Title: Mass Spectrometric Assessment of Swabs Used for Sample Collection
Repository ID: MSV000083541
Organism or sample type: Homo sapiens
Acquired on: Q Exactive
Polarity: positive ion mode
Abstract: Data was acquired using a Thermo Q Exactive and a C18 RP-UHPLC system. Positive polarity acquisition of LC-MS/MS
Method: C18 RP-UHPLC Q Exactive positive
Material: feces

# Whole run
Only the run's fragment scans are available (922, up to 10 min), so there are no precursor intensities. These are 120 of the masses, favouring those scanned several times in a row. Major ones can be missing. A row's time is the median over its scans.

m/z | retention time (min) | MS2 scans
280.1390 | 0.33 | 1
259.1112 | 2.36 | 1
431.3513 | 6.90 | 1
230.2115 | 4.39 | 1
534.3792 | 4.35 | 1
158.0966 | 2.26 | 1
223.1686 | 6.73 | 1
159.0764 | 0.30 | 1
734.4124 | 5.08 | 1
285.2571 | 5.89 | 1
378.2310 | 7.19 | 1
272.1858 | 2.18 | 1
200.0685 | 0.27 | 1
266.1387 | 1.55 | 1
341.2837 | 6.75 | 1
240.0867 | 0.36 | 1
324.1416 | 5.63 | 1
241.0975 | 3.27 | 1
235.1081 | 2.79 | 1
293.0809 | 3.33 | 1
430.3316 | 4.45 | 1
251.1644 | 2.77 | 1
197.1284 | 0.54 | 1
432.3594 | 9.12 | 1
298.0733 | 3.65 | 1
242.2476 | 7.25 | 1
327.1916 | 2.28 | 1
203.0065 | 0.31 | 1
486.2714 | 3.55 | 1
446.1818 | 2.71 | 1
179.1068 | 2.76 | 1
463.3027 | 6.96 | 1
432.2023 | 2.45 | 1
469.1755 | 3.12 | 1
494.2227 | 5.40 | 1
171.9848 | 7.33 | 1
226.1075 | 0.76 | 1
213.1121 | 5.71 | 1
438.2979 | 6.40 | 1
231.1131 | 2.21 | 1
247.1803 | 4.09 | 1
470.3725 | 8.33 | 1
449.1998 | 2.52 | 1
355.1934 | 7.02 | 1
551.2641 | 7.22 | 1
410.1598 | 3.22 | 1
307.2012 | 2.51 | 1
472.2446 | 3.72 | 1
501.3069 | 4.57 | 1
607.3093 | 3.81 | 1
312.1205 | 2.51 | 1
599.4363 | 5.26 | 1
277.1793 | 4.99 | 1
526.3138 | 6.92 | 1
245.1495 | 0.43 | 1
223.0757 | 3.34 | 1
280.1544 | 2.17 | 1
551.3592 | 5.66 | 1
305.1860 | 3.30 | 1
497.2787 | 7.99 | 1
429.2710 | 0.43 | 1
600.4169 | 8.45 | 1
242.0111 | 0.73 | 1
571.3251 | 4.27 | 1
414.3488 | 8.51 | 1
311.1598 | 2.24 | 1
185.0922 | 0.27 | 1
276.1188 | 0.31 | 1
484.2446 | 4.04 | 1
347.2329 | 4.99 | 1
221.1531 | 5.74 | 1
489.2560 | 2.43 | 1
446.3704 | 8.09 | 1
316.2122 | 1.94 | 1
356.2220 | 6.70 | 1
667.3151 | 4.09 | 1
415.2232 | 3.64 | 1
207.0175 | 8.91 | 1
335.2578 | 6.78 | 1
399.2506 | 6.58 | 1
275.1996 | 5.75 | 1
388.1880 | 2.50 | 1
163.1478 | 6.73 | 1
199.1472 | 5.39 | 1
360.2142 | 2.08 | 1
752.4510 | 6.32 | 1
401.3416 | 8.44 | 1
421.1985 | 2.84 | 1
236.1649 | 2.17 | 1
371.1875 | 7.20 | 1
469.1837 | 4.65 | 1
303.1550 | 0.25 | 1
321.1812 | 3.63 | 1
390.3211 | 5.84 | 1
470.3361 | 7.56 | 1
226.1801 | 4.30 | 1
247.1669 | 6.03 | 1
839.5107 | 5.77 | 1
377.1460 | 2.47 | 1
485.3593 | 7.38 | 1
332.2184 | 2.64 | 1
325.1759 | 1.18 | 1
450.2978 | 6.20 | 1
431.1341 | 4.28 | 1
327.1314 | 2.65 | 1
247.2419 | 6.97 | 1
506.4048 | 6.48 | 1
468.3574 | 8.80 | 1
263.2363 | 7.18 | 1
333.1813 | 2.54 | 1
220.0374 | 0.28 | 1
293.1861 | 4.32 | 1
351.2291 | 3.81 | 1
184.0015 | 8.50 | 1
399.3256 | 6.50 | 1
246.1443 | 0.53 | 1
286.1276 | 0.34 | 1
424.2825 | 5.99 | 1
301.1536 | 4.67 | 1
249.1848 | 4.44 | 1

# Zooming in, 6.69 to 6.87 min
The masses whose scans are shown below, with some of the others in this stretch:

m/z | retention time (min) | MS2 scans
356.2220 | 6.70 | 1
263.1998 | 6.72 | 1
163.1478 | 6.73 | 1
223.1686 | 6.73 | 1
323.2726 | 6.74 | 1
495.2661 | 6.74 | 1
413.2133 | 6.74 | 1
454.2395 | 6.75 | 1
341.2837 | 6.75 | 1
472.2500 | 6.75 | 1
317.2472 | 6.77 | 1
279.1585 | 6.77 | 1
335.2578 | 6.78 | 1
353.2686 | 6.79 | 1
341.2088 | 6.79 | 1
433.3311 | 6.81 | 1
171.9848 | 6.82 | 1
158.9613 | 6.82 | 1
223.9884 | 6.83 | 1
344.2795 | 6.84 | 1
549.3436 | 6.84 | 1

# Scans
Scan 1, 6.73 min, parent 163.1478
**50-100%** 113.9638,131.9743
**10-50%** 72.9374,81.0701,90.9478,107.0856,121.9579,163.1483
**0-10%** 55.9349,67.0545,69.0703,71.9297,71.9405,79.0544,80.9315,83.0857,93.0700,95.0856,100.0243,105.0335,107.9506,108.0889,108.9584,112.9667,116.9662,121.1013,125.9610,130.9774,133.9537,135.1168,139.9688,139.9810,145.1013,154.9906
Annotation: The ion is C12H19+. May be an in-source fragment. Much of the strong signal is not assigned to this ion.

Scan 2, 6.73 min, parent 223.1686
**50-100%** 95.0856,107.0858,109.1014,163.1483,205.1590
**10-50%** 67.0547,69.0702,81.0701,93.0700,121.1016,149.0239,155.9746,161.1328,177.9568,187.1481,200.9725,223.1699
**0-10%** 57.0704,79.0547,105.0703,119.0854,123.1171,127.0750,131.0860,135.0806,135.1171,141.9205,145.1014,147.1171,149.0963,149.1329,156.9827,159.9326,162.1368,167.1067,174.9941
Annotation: The ion is C14H23O2+.
Assigned peaks: 57.0704 = C4H9+; 67.0547 = C5H7+; 69.0702 = C5H9+; 79.0547 = C6H7+; 81.0701 = C6H9+; 93.0700 = C7H9+; 95.0856 = C7H11+; 105.0703 = C8H9+; 107.0858 = C8H11+; 109.1014 = C8H13+; 119.0854 = C9H11+; 121.1016 = C9H13+; 123.1171 = C9H15+; 127.0750 = C7H11O2+ (C7H12 lost); 135.0806 = C9H11O+ (C5H12O lost); 135.1171 = C10H15+ (C4H8O2 lost); 145.1014 = C11H13+; 147.1171 = C11H15+ (C3H8O2 lost); 149.0963 = C10H13O+ (C4H10O lost); 149.1329 = C11H17+ (C3H6O2 lost); 161.1328 = C12H17+ (C2H6O2 lost); 163.1483 = C12H19+ (C2H4O2 lost); 167.1067 = C10H15O2+ (C4H8 lost); 187.1481 = C14H19+ (2 H2O lost); 205.1590 = C14H21O+ (H2O lost); 223.1699 = C14H23O2+ precursor
Candidates for C14H22O2 [M+H]+, with the chance of each: CC12CCC3CCCCC3(C)C1CC(=O)O2: 12%; 13-ethyl-1-oxacyclotrideca-6,9-dien-2-one, CCC1CCC=CCC=CCCCC(=O)O1: 6%; 2,6,6-trimethyl-8-oxatricyclo[5.4.1.01,5]dodecan-9-one, CC1CCC2C(C)(C)C3CC12CCC(=O)O3: 5%; not listed: 77%

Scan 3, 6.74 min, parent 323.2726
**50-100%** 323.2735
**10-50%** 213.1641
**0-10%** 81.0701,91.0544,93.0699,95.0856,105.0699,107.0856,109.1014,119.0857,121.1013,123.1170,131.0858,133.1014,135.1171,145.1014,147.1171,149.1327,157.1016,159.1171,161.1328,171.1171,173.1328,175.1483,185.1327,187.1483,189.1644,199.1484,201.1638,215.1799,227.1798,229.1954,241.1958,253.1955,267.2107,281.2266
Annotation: The ion is C24H35+.
Assigned peaks: 81.0701 = C6H9+; 91.0544 = C7H7+; 93.0699 = C7H9+; 95.0856 = C7H11+; 105.0699 = C8H9+; 107.0856 = C8H11+; 109.1014 = C8H13+; 119.0857 = C9H11+; 121.1013 = C9H13+; 123.1170 = C9H15+; 131.0858 = C10H11+; 133.1014 = C10H13+; 135.1171 = C10H15+; 145.1014 = C11H13+; 147.1171 = C11H15+; 149.1327 = C11H17+; 157.1016 = C12H13+; 159.1171 = C12H15+; 161.1328 = C12H17+; 171.1171 = C13H15+; 173.1328 = C13H17+; 175.1483 = C13H19+; 185.1327 = C14H17+; 187.1483 = C14H19+; 189.1644 = C14H21+; 199.1484 = C15H19+; 201.1638 = C15H21+; 213.1641 = C16H21+; 215.1799 = C16H23+; 227.1798 = C17H23+ (C7H12 lost); 229.1954 = C17H25+ (C7H10 lost); 241.1958 = C18H25+ (C6H10 lost); 253.1955 = C19H25+ (C5H10 lost); 267.2107 = C20H27+ (C4H8 lost); 281.2266 = C21H29+ (C3H6 lost); 323.2735 = C24H35+ precursor

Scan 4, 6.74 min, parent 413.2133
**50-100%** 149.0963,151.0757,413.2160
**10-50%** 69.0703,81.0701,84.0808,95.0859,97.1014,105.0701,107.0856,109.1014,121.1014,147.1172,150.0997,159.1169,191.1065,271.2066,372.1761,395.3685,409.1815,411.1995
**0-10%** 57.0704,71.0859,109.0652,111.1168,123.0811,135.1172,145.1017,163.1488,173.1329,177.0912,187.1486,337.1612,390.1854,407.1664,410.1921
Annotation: Low-mass fragments fit 173.1329 C13H17+, 163.1488 C12H19+, 159.1169 C12H15+, 149.0963 C10H13O+, 147.1172 C11H15+, 145.1017 C11H13+, 135.1172 C10H15+, 123.0811 C8H11O+, 121.1014 C9H13+, 111.1168 C8H15+, 109.1014 C8H13+, 109.0652 C7H9O+, 107.0856 C8H11+, 105.0701 C8H9+, 97.1014 C7H13+, 95.0859 C7H11+, 84.0808 C5H10N+, 81.0701 C6H9+, 71.0859 C5H11+, 69.0703 C5H9+, 57.0704 C4H9+. Possible markers: 84.0808 (lysine or pipecolate immonium). Ranked ion formulas (unconfirmed): C16H33N2O10+ 0.19.

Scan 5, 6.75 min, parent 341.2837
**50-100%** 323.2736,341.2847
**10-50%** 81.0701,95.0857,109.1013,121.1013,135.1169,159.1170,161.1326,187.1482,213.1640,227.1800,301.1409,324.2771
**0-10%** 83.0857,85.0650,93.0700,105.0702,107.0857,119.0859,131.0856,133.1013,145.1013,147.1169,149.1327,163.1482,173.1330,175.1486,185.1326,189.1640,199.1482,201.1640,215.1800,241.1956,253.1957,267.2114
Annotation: The ion is C24H37O+. Likely class: Steroids and steroid derivatives. May be an in-source fragment.
Assigned peaks: 81.0701 = C6H9+; 83.0857 = C6H11+; 85.0650 = C5H9O+; 93.0700 = C7H9+; 95.0857 = C7H11+; 105.0702 = C8H9+; 107.0857 = C8H11+; 109.1013 = C8H13+; 119.0859 = C9H11+; 121.1013 = C9H13+; 131.0856 = C10H11+; 133.1013 = C10H13+; 135.1169 = C10H15+; 145.1013 = C11H13+; 147.1169 = C11H15+; 149.1327 = C11H17+; 159.1170 = C12H15+; 161.1326 = C12H17+; 163.1482 = C12H19+; 173.1330 = C13H17+; 175.1486 = C13H19+; 185.1326 = C14H17+; 187.1482 = C14H19+; 189.1640 = C14H21+; 199.1482 = C15H19+; 201.1640 = C15H21+; 213.1640 = C16H21+; 215.1800 = C16H23+; 227.1800 = C17H23+; 241.1956 = C18H25+; 253.1957 = C19H25+ (C5H12O lost); 267.2114 = C20H27+ (C4H10O lost); 323.2736 = C24H35+ (H2O lost); 341.2847 = C24H37O+ precursor

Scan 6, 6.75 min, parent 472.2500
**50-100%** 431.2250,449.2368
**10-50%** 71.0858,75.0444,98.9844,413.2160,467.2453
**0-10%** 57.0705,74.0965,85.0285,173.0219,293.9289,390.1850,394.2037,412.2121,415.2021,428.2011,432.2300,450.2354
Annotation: Low-mass fragments fit 85.0285 C4H5O2+, 75.0444 C3H7O2+, 74.0965 C4H12N+, 71.0858 C5H11+, 57.0705 C4H9+.

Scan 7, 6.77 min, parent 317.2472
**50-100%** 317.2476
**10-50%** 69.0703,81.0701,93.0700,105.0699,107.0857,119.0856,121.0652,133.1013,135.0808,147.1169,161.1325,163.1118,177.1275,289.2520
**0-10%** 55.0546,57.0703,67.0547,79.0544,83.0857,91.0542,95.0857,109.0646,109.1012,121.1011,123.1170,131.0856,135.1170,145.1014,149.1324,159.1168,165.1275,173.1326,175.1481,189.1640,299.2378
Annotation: The ion is C21H33O2+.
Assigned peaks: 55.0546 = C4H7+; 57.0703 = C4H9+; 67.0547 = C5H7+; 69.0703 = C5H9+; 79.0544 = C6H7+; 81.0701 = C6H9+; 83.0857 = C6H11+; 91.0542 = C7H7+; 93.0700 = C7H9+; 95.0857 = C7H11+; 105.0699 = C8H9+; 107.0857 = C8H11+; 109.0646 = C7H9O+; 109.1012 = C8H13+; 119.0856 = C9H11+; 121.0652 = C8H9O+; 121.1011 = C9H13+; 123.1170 = C9H15+; 131.0856 = C10H11+; 133.1013 = C10H13+; 135.0808 = C9H11O+; 135.1170 = C10H15+; 145.1014 = C11H13+; 147.1169 = C11H15+; 149.1324 = C11H17+; 159.1168 = C12H15+; 161.1325 = C12H17+; 163.1118 = C11H15O+; 165.1275 = C11H17O+; 173.1326 = C13H17+; 175.1481 = C13H19+; 177.1275 = C12H17O+; 189.1640 = C14H21+; 289.2520 = C20H33O+ (CO lost); 299.2378 = C21H31O+ (H2O lost); 317.2476 = C21H33O2+ precursor

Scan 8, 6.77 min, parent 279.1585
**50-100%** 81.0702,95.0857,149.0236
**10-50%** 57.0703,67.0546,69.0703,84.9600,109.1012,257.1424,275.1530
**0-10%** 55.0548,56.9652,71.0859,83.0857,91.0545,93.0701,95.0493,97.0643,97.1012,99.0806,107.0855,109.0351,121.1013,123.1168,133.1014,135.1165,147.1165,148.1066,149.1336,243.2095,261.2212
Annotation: [M+H]+ of C16H22O4; a weak lead is Dibutyl phthalate, CCCCOC(=O)c1ccccc1C(=O)OCCCC or something close to it. Likely class: Benzene and substituted derivatives.
Assigned peaks: 57.0703 = C4H9+; 67.0546 = C5H7+; 69.0703 = C5H9+; 71.0859 = C5H11+; 81.0702 = C6H9+; 83.0857 = C6H11+; 91.0545 = C7H7+; 93.0701 = C7H9+; 95.0493 = C6H7O+; 95.0857 = C7H11+; 97.0643 = C6H9O+; 97.1012 = C7H13+; 99.0806 = C6H11O+; 107.0855 = C8H11+; 109.1012 = C8H13+; 121.1013 = C9H13+; 123.1168 = C9H15+; 133.1014 = C10H13+; 135.1165 = C10H15+; 147.1165 = C11H15+; 149.0236 = C8H5O3+; 149.1336 = C11H17+

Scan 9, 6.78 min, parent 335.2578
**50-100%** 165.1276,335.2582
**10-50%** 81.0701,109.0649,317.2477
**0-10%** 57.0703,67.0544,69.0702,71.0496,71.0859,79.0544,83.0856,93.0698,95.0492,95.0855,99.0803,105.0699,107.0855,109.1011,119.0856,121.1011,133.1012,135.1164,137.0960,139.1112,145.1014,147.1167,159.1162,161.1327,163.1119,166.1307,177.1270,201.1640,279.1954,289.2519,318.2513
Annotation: The ion is C21H35O3+.
Assigned peaks: 67.0544 = C5H7+; 69.0702 = C5H9+; 71.0859 = C5H11+; 81.0701 = C6H9+; 95.0492 = C6H7O+; 95.0855 = C7H11+; 99.0803 = C6H11O+; 105.0699 = C8H9+; 107.0855 = C8H11+; 109.0649 = C7H9O+; 109.1011 = C8H13+; 119.0856 = C9H11+; 133.1012 = C10H13+; 147.1167 = C11H15+; 165.1276 = C11H17O+; 279.1954 = C17H27O3+ (C4H8 lost); 289.2519 = C20H33O+ (CH2O2 lost); 317.2477 = C21H33O2+ (H2O lost); 335.2582 = C21H35O3+ precursor

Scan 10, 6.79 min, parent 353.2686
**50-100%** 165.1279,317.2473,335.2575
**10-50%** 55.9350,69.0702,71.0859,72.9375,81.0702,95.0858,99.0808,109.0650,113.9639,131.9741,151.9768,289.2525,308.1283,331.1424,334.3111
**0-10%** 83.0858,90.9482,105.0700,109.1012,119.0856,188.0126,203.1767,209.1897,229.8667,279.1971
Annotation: The ion is C21H37O4+.
Assigned peaks: 69.0702 = C5H9+; 71.0859 = C5H11+; 81.0702 = C6H9+; 83.0858 = C6H11+; 95.0858 = C7H11+; 99.0808 = C6H11O+; 105.0700 = C8H9+; 109.0650 = C7H9O+; 109.1012 = C8H13+; 119.0856 = C9H11+; 165.1279 = C11H17O+; 209.1897 = C14H25O+; 279.1971 = C17H27O3+ (C4H10O lost); 289.2525 = C20H33O+ (CH2O2 + H2O lost); 317.2473 = C21H33O2+ (2 H2O lost); 335.2575 = C21H35O3+ (H2O lost)

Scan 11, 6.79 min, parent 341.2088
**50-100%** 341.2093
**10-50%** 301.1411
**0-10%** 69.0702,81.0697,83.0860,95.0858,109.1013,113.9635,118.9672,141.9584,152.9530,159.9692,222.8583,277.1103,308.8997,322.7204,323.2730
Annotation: Ion formula probably C20H30NaO3+. The call may need more than this one scan.

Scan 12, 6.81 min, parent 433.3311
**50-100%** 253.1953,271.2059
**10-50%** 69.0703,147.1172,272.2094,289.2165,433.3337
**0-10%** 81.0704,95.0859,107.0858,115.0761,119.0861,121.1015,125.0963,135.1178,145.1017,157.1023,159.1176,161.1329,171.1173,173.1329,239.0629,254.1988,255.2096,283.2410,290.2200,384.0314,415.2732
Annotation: [M+H]+ of C27H44O4; a weak lead is Gitogenin, CC1CCC2(OC1)OC1CC3C4CCC5CC(O)C(O)CC5(C)C4CCC3(C)C1C2C or something close to it.
Assigned peaks: 69.0703 = C5H9+; 125.0963 = C8H13O+; 147.1172 = C11H15+; 173.1329 = C13H17+; 271.2059 = C19H27O+; 289.2165 = C19H29O2+; 433.3337 = C27H45O4+ precursor
Candidates for C27H44O4 [M+H]+, with the chance of each: Gitogenin, CC1CCC2(OC1)OC1CC3C4CCC5CC(O)C(O)CC5(C)C4CCC3(C)C1C2C: 39%; Rockogenin, CC1CCC2(OC1)OC1CC3C4CCC5CC(O)CCC5(C)C4CC(O)C3(C)C1C2C: 7%; Chlorogenin, CC1CCC2(OC1)OC1CC3C4CC(O)C5CC(O)CCC5(C)C4CCC3(C)C1C2C: 5%; 5beta-spirostan-1beta,3alpha-diol, CC1CCC2(OC1)OC1CC3C4CCC5CC(O)CC(O)C5(C)C4CCC3(C)C1C2C: 4%; not listed: 45%

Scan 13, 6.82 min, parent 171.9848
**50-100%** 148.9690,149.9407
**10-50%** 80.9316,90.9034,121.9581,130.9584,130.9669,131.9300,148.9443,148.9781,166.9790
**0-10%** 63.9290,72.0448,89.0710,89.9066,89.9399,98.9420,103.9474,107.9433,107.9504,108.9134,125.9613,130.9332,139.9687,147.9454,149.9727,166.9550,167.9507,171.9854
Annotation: Reads as inorganic or metal-containing ion.

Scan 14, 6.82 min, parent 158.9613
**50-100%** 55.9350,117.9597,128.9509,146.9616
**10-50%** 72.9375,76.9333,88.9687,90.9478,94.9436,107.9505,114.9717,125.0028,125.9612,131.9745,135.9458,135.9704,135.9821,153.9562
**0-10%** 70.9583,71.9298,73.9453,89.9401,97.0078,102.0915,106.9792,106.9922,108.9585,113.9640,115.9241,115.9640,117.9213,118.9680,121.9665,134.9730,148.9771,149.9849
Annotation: Reads as salt cluster ion.

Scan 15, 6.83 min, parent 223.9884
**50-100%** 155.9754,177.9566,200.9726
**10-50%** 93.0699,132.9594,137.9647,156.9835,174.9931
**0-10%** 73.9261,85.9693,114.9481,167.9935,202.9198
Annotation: Reads as inorganic or metal-containing ion.

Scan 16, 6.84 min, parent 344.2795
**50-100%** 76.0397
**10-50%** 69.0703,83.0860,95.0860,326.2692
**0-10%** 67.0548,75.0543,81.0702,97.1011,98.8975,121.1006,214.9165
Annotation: The ion is C19H38NO4+. Likely class: Carboxylic acids and derivatives.
Assigned peaks: 67.0548 = C5H7+; 69.0703 = C5H9+; 76.0397 = C2H6NO2+; 81.0702 = C6H9+; 83.0860 = C6H11+; 95.0860 = C7H11+; 97.1011 = C7H13+; 121.1006 = C9H13+; 326.2692 = C19H36NO3+ (H2O lost)

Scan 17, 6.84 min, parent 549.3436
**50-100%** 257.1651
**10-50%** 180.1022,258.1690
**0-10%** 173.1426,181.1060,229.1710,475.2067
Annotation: Ranked ion formulas (unconfirmed): C32H45N4O4+ 0.10.

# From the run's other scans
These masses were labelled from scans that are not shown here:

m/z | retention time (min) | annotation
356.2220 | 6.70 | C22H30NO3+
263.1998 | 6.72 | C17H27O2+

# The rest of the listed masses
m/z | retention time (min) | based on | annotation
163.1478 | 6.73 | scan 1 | probably C12H19+ (the spectrum may be mixed)
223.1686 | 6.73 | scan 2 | C14H23O2+
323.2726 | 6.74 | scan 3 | C24H35+
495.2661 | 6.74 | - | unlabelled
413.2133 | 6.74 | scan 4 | unlabelled
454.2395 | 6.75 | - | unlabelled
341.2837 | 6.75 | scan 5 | C24H37O+
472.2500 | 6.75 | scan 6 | unlabelled
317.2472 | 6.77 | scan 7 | C21H33O2+
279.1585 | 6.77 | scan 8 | tentatively Dibutyl phthalate or an isomer, C16H22O4 [M+H]+, usually a lab contaminant
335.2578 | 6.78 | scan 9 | C21H35O3+
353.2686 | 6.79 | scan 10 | C21H37O4+
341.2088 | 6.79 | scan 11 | tentatively C20H30NaO3+
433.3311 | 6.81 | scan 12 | tentatively Gitogenin or an isomer, C27H44O4 [M+H]+
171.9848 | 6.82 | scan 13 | probably an inorganic or metal-containing ion
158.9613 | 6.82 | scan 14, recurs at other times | probably a salt cluster ion (perhaps background, or a peak's tail)
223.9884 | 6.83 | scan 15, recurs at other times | probably an inorganic or metal-containing ion (perhaps background, or a peak's tail)
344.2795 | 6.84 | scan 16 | C19H38NO4+
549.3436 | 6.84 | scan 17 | unlabelled